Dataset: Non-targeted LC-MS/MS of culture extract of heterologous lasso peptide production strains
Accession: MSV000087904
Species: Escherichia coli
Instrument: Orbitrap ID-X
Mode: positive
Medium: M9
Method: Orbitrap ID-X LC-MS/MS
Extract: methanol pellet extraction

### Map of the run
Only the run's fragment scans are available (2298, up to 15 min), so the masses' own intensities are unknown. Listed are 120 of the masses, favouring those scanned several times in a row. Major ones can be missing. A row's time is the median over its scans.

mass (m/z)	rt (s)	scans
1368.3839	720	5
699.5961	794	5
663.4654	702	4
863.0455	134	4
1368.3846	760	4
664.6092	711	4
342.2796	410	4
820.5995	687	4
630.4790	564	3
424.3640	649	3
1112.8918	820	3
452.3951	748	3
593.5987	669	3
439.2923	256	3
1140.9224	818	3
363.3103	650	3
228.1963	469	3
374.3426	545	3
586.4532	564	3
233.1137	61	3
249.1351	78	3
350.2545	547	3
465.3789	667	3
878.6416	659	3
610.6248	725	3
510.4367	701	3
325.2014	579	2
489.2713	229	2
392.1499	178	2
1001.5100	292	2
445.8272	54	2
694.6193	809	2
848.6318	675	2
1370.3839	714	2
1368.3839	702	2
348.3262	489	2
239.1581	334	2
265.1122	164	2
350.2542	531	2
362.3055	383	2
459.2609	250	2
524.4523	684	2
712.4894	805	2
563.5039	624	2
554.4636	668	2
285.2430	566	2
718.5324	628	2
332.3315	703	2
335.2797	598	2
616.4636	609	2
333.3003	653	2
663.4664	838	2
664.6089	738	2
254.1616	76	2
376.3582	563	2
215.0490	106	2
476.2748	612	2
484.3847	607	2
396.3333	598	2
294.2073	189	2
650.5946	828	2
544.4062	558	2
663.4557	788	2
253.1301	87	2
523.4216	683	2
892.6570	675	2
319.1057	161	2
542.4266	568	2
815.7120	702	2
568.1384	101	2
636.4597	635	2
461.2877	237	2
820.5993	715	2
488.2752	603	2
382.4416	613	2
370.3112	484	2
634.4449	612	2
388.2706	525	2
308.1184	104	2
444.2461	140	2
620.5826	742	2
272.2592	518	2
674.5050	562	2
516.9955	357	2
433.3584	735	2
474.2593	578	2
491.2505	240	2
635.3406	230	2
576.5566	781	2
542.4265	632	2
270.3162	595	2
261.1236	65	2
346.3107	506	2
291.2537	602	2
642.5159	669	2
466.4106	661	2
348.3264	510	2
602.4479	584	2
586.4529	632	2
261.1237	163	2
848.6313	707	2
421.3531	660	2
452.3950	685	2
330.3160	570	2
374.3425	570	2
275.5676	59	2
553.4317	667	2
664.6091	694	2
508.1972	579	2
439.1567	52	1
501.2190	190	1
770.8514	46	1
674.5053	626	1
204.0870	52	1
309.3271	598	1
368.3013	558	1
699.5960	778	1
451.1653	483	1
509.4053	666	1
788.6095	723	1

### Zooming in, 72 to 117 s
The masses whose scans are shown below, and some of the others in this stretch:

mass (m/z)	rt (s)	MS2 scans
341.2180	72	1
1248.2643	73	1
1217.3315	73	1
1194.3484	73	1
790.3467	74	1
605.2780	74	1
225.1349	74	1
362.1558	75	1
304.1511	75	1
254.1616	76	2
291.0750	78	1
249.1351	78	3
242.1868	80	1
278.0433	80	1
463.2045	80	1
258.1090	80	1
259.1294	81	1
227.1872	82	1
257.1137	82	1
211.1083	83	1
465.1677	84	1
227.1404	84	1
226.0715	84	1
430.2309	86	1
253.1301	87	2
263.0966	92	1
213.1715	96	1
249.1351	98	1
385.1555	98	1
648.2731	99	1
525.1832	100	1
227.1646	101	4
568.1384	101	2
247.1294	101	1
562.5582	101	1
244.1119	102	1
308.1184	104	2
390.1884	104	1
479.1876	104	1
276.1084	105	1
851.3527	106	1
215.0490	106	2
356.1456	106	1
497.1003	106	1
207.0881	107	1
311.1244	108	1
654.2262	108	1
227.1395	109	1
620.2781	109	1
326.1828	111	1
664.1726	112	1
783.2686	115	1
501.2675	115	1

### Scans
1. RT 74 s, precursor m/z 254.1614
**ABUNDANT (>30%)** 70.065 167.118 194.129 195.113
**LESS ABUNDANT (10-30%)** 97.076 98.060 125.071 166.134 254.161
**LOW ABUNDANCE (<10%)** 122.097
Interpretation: Composition C11H20N5O2+; not identified further. Confidence 1.00.
Peak assignments:
254.161 C11H20N5O2+ (precursor)
195.113 C10H15N2O2+
194.129 C10H16N3O+
167.118 C9H15N2O+
166.134 C9H16N3+
125.071 C6H9N2O+
122.097 C8H12N+
98.060 C5H8NO+
97.076 C5H9N2+
70.065 C4H8N+

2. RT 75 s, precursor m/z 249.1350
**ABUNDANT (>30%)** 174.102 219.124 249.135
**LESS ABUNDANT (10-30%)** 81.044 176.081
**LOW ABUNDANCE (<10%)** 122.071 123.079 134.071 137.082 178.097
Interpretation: Best ion formula, uncertain: C12H17N4O2+. Confidence 0.79.
Peak assignments:
249.135 C12H17N4O2+ (precursor)
219.124 C11H15N4O+
178.097 C9H12N3O+
176.081 C9H10N3O+
174.102 C10H12N3+
137.082 C6H9N4+
134.071 C7H8N3+
123.079 C6H9N3+•
122.071 C6H8N3+
81.044 C4H5N2+

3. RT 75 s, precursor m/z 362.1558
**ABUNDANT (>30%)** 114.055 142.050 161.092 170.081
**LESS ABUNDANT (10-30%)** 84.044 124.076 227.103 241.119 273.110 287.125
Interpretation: Ion C14H24N3O8+, likely [M+H]+ of C14H23N3O8; structure open. This scan alone may not settle the call. Confidence 0.79.
Peak assignments:
273.110 C14H15N3O3+•
241.119 C11H17N2O4+
227.103 C10H15N2O4+
170.081 C8H12NO3+
161.092 C6H13N2O3+
142.050 C6H8NO3+
124.076 C7H10NO+
114.055 C5H8NO2+
84.044 C4H6NO+

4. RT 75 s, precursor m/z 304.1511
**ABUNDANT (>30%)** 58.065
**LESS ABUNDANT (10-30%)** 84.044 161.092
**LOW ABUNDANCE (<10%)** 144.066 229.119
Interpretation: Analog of Ophthalmic acid (CCC(N)C(=O)N(CC(=O)O)C(=O)CCC(N)C(=O)O); mass difference +14.0157, +CH2. 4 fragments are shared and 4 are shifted. So [M+H]+ of C12H21N3O6. Treat the relationship as a lead only.
Peak assignments:
161.092 C6H13N2O3+
144.066 C6H10NO3+
84.044 C4H6NO+
58.065 C3H8N+

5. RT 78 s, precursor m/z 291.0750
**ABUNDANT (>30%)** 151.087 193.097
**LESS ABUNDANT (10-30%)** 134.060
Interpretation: Losses from the precursor: H3PO4 to 193.097. By mass alone: 151.087 C8H11N2O+.

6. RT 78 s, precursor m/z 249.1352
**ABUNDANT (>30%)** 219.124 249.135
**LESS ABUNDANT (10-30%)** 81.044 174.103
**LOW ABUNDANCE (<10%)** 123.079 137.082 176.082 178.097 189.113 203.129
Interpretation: Best ion formula, uncertain: C12H17N4O2+. Confidence 0.79.
Peak assignments:
249.135 C12H17N4O2+ (precursor)
219.124 C11H15N4O+
203.129 C11H15N4+
189.113 C10H13N4+
178.097 C9H12N3O+
176.082 C9H10N3O+
174.103 C10H12N3+
137.082 C6H9N4+
123.079 C6H9N3+•
81.044 C4H5N2+

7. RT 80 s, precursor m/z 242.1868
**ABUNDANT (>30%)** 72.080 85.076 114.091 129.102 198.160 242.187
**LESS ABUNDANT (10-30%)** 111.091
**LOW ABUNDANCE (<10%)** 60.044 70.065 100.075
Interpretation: Best ion formula, uncertain: C12H24N3O2+. This scan alone may not settle the call. Confidence 0.69.
Peak assignments:
242.187 C12H24N3O2+ (precursor)
198.160 C10H20N3O+
129.102 C6H13N2O+
114.091 C6H12NO+
111.091 C6H11N2+
100.075 C5H10NO+
85.076 C4H9N2+
72.080 C4H10N+
70.065 C4H8N+
60.044 C2H6NO+

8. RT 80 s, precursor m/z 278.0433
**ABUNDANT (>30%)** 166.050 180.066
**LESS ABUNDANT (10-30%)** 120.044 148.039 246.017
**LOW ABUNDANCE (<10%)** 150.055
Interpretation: Best ion formula, uncertain: C11H13KNO5+. Another ion of the same compound would help confirm this. Confidence 0.84.
Peak assignments:
246.017 C10H9KNO4+
180.066 C9H10NO3+
166.050 C8H8NO3+
150.055 C8H8NO2+
148.039 C8H6NO2+
120.044 C7H6NO+

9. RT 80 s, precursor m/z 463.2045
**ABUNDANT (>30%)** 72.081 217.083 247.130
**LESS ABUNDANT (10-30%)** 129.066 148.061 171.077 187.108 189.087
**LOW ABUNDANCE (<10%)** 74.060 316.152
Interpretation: Ion C18H31N4O10+, likely [M+H]+ of C18H30N4O10; structure open. Confidence 0.99.
Structure candidates for C18H30N4O10 [M+H]+, most likely first:
CC(C)C(NC(=O)C(CC(=O)O)NC(=O)C(N)C(C)O)C(=O)NC(CCC(=O)O)C(=O)O (in silico): 0.21
not listed: 0.79
Peak assignments:
247.130 C10H19N2O5+
217.083 C8H13N2O5+
189.087 C7H13N2O4+
187.108 C8H15N2O3+
171.077 C7H11N2O3+
148.061 C5H10NO4+
129.066 C5H9N2O2+
74.060 C3H8NO+
72.081 C4H10N+

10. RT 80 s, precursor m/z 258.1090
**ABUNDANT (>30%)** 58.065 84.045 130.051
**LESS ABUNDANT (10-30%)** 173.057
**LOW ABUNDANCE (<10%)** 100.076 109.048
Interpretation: By mass alone: 100.076 C5H10NO+, 84.045 C4H6NO+, 58.065 C3H8N+. Possible markers: 84.045 (glutamate or glutamine fragment).

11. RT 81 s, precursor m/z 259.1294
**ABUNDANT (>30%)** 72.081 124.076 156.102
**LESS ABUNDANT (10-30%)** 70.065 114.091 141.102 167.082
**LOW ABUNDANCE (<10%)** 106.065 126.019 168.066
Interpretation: Ion C11H19N2O5+, likely [M+H]+ of C11H18N2O5; structure open. Confidence 0.94.
Peak assignments:
168.066 C8H10NO3+
167.082 C8H11N2O2+
156.102 C8H14NO2+
141.102 C7H13N2O+
126.019 C5H4NO3+
124.076 C7H10NO+
114.091 C6H12NO+
106.065 C7H8N+
72.081 C4H10N+
70.065 C4H8N+

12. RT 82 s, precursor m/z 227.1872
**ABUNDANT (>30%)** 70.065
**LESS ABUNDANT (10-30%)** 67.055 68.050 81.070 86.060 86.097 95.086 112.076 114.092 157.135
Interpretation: Best ion formula, uncertain: C11H23N4O+. The call may need more than this one scan. Confidence 0.79.
Peak assignments:
114.092 C6H12NO+
112.076 C6H10NO+
95.086 C7H11+
86.097 C5H12N+
86.060 C4H8NO+
81.070 C6H9+
70.065 C4H8N+
68.050 C4H6N+
67.055 C5H7+

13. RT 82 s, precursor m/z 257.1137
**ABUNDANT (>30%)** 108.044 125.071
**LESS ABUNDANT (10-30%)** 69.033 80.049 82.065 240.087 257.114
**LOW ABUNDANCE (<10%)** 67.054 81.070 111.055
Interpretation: Tentatively 1-(beta-Ribofuranosyl)-1,4-dihydronicotinamide, NC(=O)C1=CN(C2OC(CO)C(O)C2O)C=CC1 (C11H16N2O5, [M+H]+). Confidence 0.51.
Structure candidates for C11H16N2O5 [M+H]+, most likely first:
1-(beta-Ribofuranosyl)-1,4-dihydronicotinamide, NC(=O)C1=CN(C2OC(CO)C(O)C2O)C=CC1: 0.51
not listed: 0.49
Peak assignments:
257.114 C11H17N2O5+ (precursor)
240.087 C11H14NO5+
125.071 C6H9N2O+
111.055 C5H7N2O+
108.044 C6H6NO+
82.065 C5H8N+
81.070 C6H9+
80.049 C5H6N+
69.033 C4H5O+
67.054 C5H7+

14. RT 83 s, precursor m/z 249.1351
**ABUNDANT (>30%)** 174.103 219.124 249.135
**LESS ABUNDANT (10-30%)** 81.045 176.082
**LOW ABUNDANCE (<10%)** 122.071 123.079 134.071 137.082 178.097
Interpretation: Best ion formula, uncertain: C12H17N4O2+. Confidence 0.79.
Peak assignments:
249.135 C12H17N4O2+ (precursor)
219.124 C11H15N4O+
178.097 C9H12N3O+
176.082 C9H10N3O+
174.103 C10H12N3+
137.082 C6H9N4+
134.071 C7H8N3+
123.079 C6H9N3+•
122.071 C6H8N3+
81.045 C4H5N2+

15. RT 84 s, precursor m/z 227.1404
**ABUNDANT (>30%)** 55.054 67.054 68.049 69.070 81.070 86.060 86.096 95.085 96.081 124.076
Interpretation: Ion C11H19N2O3+, likely [M+H]+ of C11H18N2O3; structure open. This scan alone may not settle the call. Confidence 0.84.
Structure candidates for C11H18N2O3 [M+H]+, most likely first:
CC(C)CC1NC(=O)C2C(O)CCN2C1=O: 0.11
not listed: 0.89
Peak assignments:
124.076 C7H10NO+
96.081 C6H10N+
95.085 C7H11+
86.096 C5H12N+
86.060 C4H8NO+
81.070 C6H9+
69.070 C5H9+
68.049 C4H6N+
67.054 C5H7+
55.054 C4H7+

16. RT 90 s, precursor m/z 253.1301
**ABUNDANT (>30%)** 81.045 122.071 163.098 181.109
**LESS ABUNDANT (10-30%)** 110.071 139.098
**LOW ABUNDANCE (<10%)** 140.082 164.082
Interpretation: Ion C11H17N4O3+, likely [M+H]+ of C11H16N4O3; structure open. Confidence 0.75.
Peak assignments:
181.109 C8H13N4O+
164.082 C8H10N3O+
163.098 C8H11N4+
140.082 C6H10N3O+
139.098 C6H11N4+
122.071 C6H8N3+
110.071 C5H8N3+
81.045 C4H5N2+

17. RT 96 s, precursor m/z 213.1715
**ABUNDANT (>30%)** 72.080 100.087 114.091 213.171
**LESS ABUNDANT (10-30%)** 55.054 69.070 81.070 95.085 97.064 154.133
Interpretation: Best ion formula, uncertain: C10H21N4O+. The call may need more than this one scan. Confidence 0.70.
Structure candidates for C10H20N4O [M+H]+, most likely first:
CC(C)=CC(=O)NCCCCNC(=N)N (in silico): 0.08
CC=C(C)C(=O)NCCCCNC(=N)N (in silico): 0.06
not listed: 0.86
Peak assignments:
213.171 C10H21N4O+ (precursor)
154.133 C8H16N3+
114.091 C6H12NO+
100.087 C4H10N3+
97.064 C6H9O+
95.085 C7H11+
81.070 C6H9+
72.080 C4H10N+
69.070 C5H9+
55.054 C4H7+

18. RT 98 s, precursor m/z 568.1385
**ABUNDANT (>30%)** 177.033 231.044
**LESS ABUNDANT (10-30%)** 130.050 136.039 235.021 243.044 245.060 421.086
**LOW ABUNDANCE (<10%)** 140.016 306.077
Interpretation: Best ion formula, uncertain: C19H30N5O11S2+. Another ion of the same compound would help confirm this. Confidence 0.79.
Peak assignments:
140.016 C6H6NOS+
136.039 C7H6NO2+
130.050 C5H8NO3+

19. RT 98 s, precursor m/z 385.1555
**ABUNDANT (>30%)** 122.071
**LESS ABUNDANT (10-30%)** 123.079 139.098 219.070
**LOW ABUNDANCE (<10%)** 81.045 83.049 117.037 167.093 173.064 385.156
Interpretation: By mass alone: 167.093 C7H11N4O+, 139.098 C6H11N4+, 122.071 C6H8N3+, 81.045 C4H5N2+.

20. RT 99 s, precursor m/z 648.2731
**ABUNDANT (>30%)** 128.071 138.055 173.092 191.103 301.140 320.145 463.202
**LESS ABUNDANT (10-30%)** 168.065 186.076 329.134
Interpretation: Ion C26H42N5O14+, likely [M+H]+ of C26H41N5O14; structure open. Confidence 0.80.
Structure candidates, most likely first:
CC(=O)NC1C2OCC(O2)C(O)C1OC(C)C(=O)NC(C)C(=O)NC(CCC(=O)NC(CCCC(N)C(=O)O)C(=O)O)C(=O)O as [M+H]+: 0.21
CC(=O)NC1C(O)OC(CO)C(O)C1OC(C)C(=O)NC(C)C(=O)NC(CCC(=O)NC(CCCC(N)C(=O)O)C(=O)O)C(=O)O as [M+H-H2O]+: 0.13
not listed: 0.66
Peak assignments:
329.134 C14H21N2O7+
320.145 C12H22N3O7+
301.140 C13H21N2O6+
191.103 C7H15N2O4+
186.076 C8H12NO4+
173.092 C7H13N2O3+
168.065 C8H10NO3+
138.055 C7H8NO2+
128.071 C6H10NO2+

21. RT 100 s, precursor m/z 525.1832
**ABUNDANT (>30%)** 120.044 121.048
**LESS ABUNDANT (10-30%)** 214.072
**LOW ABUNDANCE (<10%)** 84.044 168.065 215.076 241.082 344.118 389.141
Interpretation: Tentatively Nc1ccc(C(=O)NC(CCC(=O)NC(CCC(=O)NC(CCC(=O)O)C(=O)O)C(=O)O)C(=O)O)cc1 (C22H28N4O11, [M+H]+). Confidence 0.66. Likely class: Carboxylic acids and derivatives.
Structure candidates for C22H28N4O11 [M+H]+, most likely first:
Nc1ccc(C(=O)NC(CCC(=O)NC(CCC(=O)NC(CCC(=O)O)C(=O)O)C(=O)O)C(=O)O)cc1: 0.66
not listed: 0.34
Peak assignments:
344.118 C11H22NO11+
241.082 C10H13N2O5+
215.076 C6H15O8+
168.065 C8H10NO3+
120.044 C7H6NO+
84.044 C4H6NO+

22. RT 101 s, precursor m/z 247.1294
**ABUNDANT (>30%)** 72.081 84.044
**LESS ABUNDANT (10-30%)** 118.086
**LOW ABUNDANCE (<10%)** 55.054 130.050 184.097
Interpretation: [M+H]+ of C10H18N2O5, probably gamma-glutamylvaline, CC(C)C(NC(=O)CCC(N)C(=O)O)C(=O)O. Confidence 0.71. Likely class: Carboxylic acids and derivatives.
Structure candidates for C10H18N2O5 [M+H]+, most likely first:
gamma-glutamylvaline, CC(C)C(NC(=O)CCC(N)C(=O)O)C(=O)O: 0.71
2-amino-5-[[(1S)-1-carboxybutyl]amino]-5-oxopentanoic acid, CCCC(NC(=O)CCC(N)C(=O)O)C(=O)O: 0.04
not listed: 0.25
Peak assignments:
184.097 C9H14NO3+
130.050 C5H8NO3+ from *C(=O)CCC(N)C(=O)O
118.086 C5H12NO2+ from *NC(C(=O)O)C(C)C
84.044 C4H6NO+
72.081 C4H10N+ valine immonium
55.054 C4H7+

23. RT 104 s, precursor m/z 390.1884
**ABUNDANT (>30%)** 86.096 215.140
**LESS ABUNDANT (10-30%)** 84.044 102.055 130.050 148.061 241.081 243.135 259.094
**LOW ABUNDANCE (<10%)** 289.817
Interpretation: Tentatively Leu-Glu-Glu, CC(C)CC(N)C(=O)NC(CCC(=O)O)C(=O)NC(CCC(=O)O)C(=O)O or a related isomer (C16H27N3O8, [M+H]+). Confidence 0.52.
Structure candidates for C16H27N3O8 [M+H]+, most likely first:
Leu-Glu-Glu, CC(C)CC(N)C(=O)NC(CCC(=O)O)C(=O)NC(CCC(=O)O)C(=O)O: 0.40
Ile-Glu-Glu, CCC(C)C(N)C(=O)NC(CCC(=O)O)C(=O)NC(CCC(=O)O)C(=O)O: 0.06
not listed: 0.54
Peak assignments:
243.135 C11H19N2O4+
241.081 C10H13N2O5+
215.140 C10H19N2O3+
148.061 C5H10NO4+
130.050 C5H8NO3+
102.055 C4H8NO2+
86.096 C5H12N+
84.044 C4H6NO+

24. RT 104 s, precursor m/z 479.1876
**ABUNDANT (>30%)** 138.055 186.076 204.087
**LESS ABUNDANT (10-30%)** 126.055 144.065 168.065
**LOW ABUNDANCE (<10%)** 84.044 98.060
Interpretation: [M+H-H2O]+ of C19H32N2O13; probably (NAG)(NAM)-None, CC(=O)NC1C(OC2C(CO)OC(O)C(NC(C)=O)C2OC(C)C(=O)O)OC(CO)C(O)C1O or a near isomer. Confidence 0.82.
Structure candidates, most likely first:
(NAG)(NAM)-None, CC(=O)NC1C(OC2C(CO)OC(O)C(NC(C)=O)C2OC(C)C(=O)O)OC(CO)C(O)C1O as [M+H-H2O]+: 0.48
(NAG)(anNAM)-None, CC(=O)NC1C(OC2C3COC(O3)C(NC(C)=O)C2OC(C)C(=O)O)OC(CO)C(O)C1O as [M+H]+: 0.07
beta-MurNAc-(1->4)-GlcpNAc, CC(=O)NC1C(O)OC(CO)C(OC2OC(CO)C(O)C(OC(C)C(=O)O)C2NC(C)=O)C1O as [M+H-H2O]+: 0.07
CC(=O)NC1C(OC(=O)C(C)OC2C(O)C(CO)OC(O)C2NC(C)=O)OC(CO)C(O)C1O as [M+H-H2O]+: 0.03
not listed: 0.35
Peak assignments:
204.087 C8H14NO5+
186.076 C8H12NO4+
168.065 C8H10NO3+
144.065 C6H10NO3+
138.055 C7H8NO2+
126.055 C6H8NO2+
98.060 C5H8NO+
84.044 C4H6NO+

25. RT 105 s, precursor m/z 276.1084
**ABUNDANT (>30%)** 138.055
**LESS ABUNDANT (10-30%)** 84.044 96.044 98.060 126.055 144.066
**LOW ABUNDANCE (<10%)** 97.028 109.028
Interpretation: Tentatively N-Acetylmuramic Acid, CC(=O)NC1C(O)OC(CO)C(O)C1OC(C)C(=O)O (C11H19NO8, [M+H-H2O]+). Confidence 0.62.
Structure candidates, most likely first:
N-Acetylmuramic Acid, CC(=O)NC1C(O)OC(CO)C(O)C1OC(C)C(=O)O as [M+H-H2O]+: 0.62
CC(O)=NC1C2OCC(O2)C(O)C1OC(C)C(=O)O as [M+H]+: 0.13
not listed: 0.25
Peak assignments:
144.066 C6H10NO3+
138.055 C7H8NO2+
126.055 C6H8NO2+
109.028 C6H5O2+
98.060 C5H8NO+
97.028 C5H5O2+
96.044 C5H6NO+
84.044 C4H6NO+

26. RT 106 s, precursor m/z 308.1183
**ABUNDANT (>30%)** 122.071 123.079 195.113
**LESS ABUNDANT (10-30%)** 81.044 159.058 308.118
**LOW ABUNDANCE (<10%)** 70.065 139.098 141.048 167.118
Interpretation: Best ion formula, uncertain: C13H18N5O2S+. This scan alone may not settle the call. Confidence 0.89.
Peak assignments:
308.118 C13H18N5O2S+ (precursor)
195.113 C10H15N2O2+
167.118 C9H15N2O+
159.058 C6H11N2OS+
141.048 C6H9N2S+
139.098 C6H11N4+
123.079 C6H9N3+•
122.071 C6H8N3+
81.044 C4H5N2+
70.065 C4H8N+

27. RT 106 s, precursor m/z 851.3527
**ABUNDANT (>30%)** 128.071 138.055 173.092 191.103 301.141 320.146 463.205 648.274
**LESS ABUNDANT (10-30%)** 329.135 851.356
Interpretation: Ion C34H55N6O19+, likely [M+H]+ of C34H54N6O19; structure open. Confidence 0.94.
Structure candidates for C34H54N6O19 [M+H]+, most likely first:
(NAG)(anNAM)-Aem, CC(=O)NC1C(OC2C3COC(O3)C(NC(C)=O)C2OC(C)C(=O)NC(C)C(=O)NC(CCC(=O)NC(CCCC(N)C(=O)O)C(=O)O)C(=O)O)OC(CO)C(O)C1O: 0.06
CC(=O)NC1C(OC2C3COC(O3)C(NC(C)=O)C2OC(C)C(=O)NC(C)C(=O)NC(CCC(=O)O)C(=O)NC(CCCC(N)C(=O)O)C(=O)O)OC(CO)C(O)C1O: 0.05
not listed: 0.89
Peak assignments:
851.356 C34H55N6O19+ (precursor)
329.135 C15H17N6O3+
301.141 C14H17N6O2+
173.092 C7H13N2O3+
138.055 C7H8NO2+
128.071 C6H10NO2+

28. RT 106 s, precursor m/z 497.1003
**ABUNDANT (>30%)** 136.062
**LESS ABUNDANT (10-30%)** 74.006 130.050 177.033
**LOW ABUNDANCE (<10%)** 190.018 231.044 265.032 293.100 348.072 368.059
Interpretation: By mass alone: 136.062 C5H6N5+, 130.050 C5H8NO3+. Possible markers: 136.062 (protonated adenine).

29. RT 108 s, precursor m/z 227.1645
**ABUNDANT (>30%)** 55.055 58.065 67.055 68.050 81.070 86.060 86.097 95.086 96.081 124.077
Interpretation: By mass alone: 95.086 C7H11+, 81.070 C6H9+, 67.055 C5H7+, 55.055 C4H7+.

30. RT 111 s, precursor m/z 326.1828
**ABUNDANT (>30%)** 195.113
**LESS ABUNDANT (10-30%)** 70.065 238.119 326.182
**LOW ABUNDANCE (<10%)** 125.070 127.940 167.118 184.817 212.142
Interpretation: Ion C14H24N5O4+, likely [M+H]+ of C14H23N5O4; structure open. Confidence 0.86.
Peak assignments:
326.182 C14H24N5O4+ (precursor)
238.119 C11H16N3O3+
195.113 C10H15N2O2+
167.118 C9H15N2O+
125.070 C6H9N2O+
70.065 C4H8N+

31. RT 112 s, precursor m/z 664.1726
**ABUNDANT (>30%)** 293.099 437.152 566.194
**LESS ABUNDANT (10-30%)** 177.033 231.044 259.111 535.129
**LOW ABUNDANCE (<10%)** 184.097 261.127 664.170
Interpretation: Losses from the precursor: H3PO4 to 566.194, C5H7NO3 to 535.129.

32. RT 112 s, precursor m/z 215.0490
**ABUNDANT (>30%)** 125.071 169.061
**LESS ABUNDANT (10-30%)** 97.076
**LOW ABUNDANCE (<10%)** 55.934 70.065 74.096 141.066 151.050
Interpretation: Best ion formula, uncertain: C8H11N2O3S+. Confidence 0.80.
Peak assignments:
169.061 C7H9N2O3+
151.050 C7H7N2O2+
141.066 C6H9N2O2+
125.071 C6H9N2O+
97.076 C5H9N2+
70.065 C4H8N+

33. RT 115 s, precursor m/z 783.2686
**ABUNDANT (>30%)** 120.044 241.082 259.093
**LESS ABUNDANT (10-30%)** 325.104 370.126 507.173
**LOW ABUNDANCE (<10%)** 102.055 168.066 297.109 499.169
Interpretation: By mass alone: 168.066 C8H10NO3+, 102.055 C4H8NO2+.

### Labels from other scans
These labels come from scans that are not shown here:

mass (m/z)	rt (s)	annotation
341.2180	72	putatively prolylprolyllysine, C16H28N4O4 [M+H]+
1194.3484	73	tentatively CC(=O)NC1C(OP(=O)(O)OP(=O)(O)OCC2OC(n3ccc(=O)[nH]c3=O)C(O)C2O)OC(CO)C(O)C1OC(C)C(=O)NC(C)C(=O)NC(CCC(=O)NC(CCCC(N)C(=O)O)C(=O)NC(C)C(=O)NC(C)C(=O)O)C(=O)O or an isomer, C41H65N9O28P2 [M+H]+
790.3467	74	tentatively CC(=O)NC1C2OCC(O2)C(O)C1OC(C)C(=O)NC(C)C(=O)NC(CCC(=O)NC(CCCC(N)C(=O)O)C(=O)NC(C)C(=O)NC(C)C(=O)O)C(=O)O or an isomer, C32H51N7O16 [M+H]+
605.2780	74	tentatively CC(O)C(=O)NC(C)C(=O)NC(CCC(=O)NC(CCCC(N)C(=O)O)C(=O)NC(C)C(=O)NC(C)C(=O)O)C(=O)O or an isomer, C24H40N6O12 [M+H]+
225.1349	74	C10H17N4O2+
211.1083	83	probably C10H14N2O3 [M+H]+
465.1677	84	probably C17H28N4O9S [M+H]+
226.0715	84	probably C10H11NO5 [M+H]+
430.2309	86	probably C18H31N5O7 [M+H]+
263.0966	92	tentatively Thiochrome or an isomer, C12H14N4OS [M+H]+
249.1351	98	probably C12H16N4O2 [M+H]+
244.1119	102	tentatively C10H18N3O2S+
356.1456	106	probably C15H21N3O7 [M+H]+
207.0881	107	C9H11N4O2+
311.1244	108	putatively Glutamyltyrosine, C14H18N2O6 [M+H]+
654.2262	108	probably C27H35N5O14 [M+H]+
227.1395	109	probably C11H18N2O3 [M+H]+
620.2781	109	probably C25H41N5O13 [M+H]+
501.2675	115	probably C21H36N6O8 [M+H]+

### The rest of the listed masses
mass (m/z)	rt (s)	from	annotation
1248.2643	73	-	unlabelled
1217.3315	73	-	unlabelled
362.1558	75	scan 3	probably C14H23N3O8 [M+H]+
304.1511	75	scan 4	probably C12H21N3O6 [M+H]+
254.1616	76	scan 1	C11H20N5O2+
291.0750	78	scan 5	unlabelled
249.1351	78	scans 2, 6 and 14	tentatively C12H17N4O2+
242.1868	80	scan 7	tentatively C12H24N3O2+
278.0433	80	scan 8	tentatively C11H13KNO5+
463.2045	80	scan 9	probably C18H30N4O10 [M+H]+
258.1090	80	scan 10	unlabelled
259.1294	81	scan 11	probably C11H18N2O5 [M+H]+
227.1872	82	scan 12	tentatively C11H23N4O+
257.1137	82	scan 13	tentatively 1-(beta-Ribofuranosyl)-1,4-dihydronicotinamide, C11H16N2O5 [M+H]+
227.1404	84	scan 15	probably C11H18N2O3 [M+H]+
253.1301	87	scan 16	probably C11H16N4O3 [M+H]+
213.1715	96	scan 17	tentatively C10H21N4O+
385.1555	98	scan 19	unlabelled
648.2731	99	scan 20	probably C26H41N5O14 [M+H]+
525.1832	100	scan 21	tentatively Nc1ccc(C(=O)NC(CCC(=O)NC(CCC(=O)NC(CCC(=O)O)C(=O)O)C(=O)O)C(=O)O)cc1, C22H28N4O11 [M+H]+
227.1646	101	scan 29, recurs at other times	unlabelled (perhaps background, or a peak's tail)
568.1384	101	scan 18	tentatively C19H30N5O11S2+
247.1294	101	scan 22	likely gamma-glutamylvaline, C10H18N2O5 [M+H]+
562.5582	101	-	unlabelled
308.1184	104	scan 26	tentatively C13H18N5O2S+
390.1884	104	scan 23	tentatively Leu-Glu-Glu or an isomer, C16H27N3O8 [M+H]+
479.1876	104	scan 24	likely (NAG)(NAM)-None or an isomer, C19H32N2O13 [M+H-H2O]+
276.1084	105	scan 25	tentatively N-Acetylmuramic Acid, C11H19NO8 [M+H-H2O]+
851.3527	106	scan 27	probably C34H54N6O19 [M+H]+
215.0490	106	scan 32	tentatively C8H11N2O3S+
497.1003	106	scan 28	unlabelled
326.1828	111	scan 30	probably C14H23N5O4 [M+H]+
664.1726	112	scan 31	unlabelled
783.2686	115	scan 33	unlabelled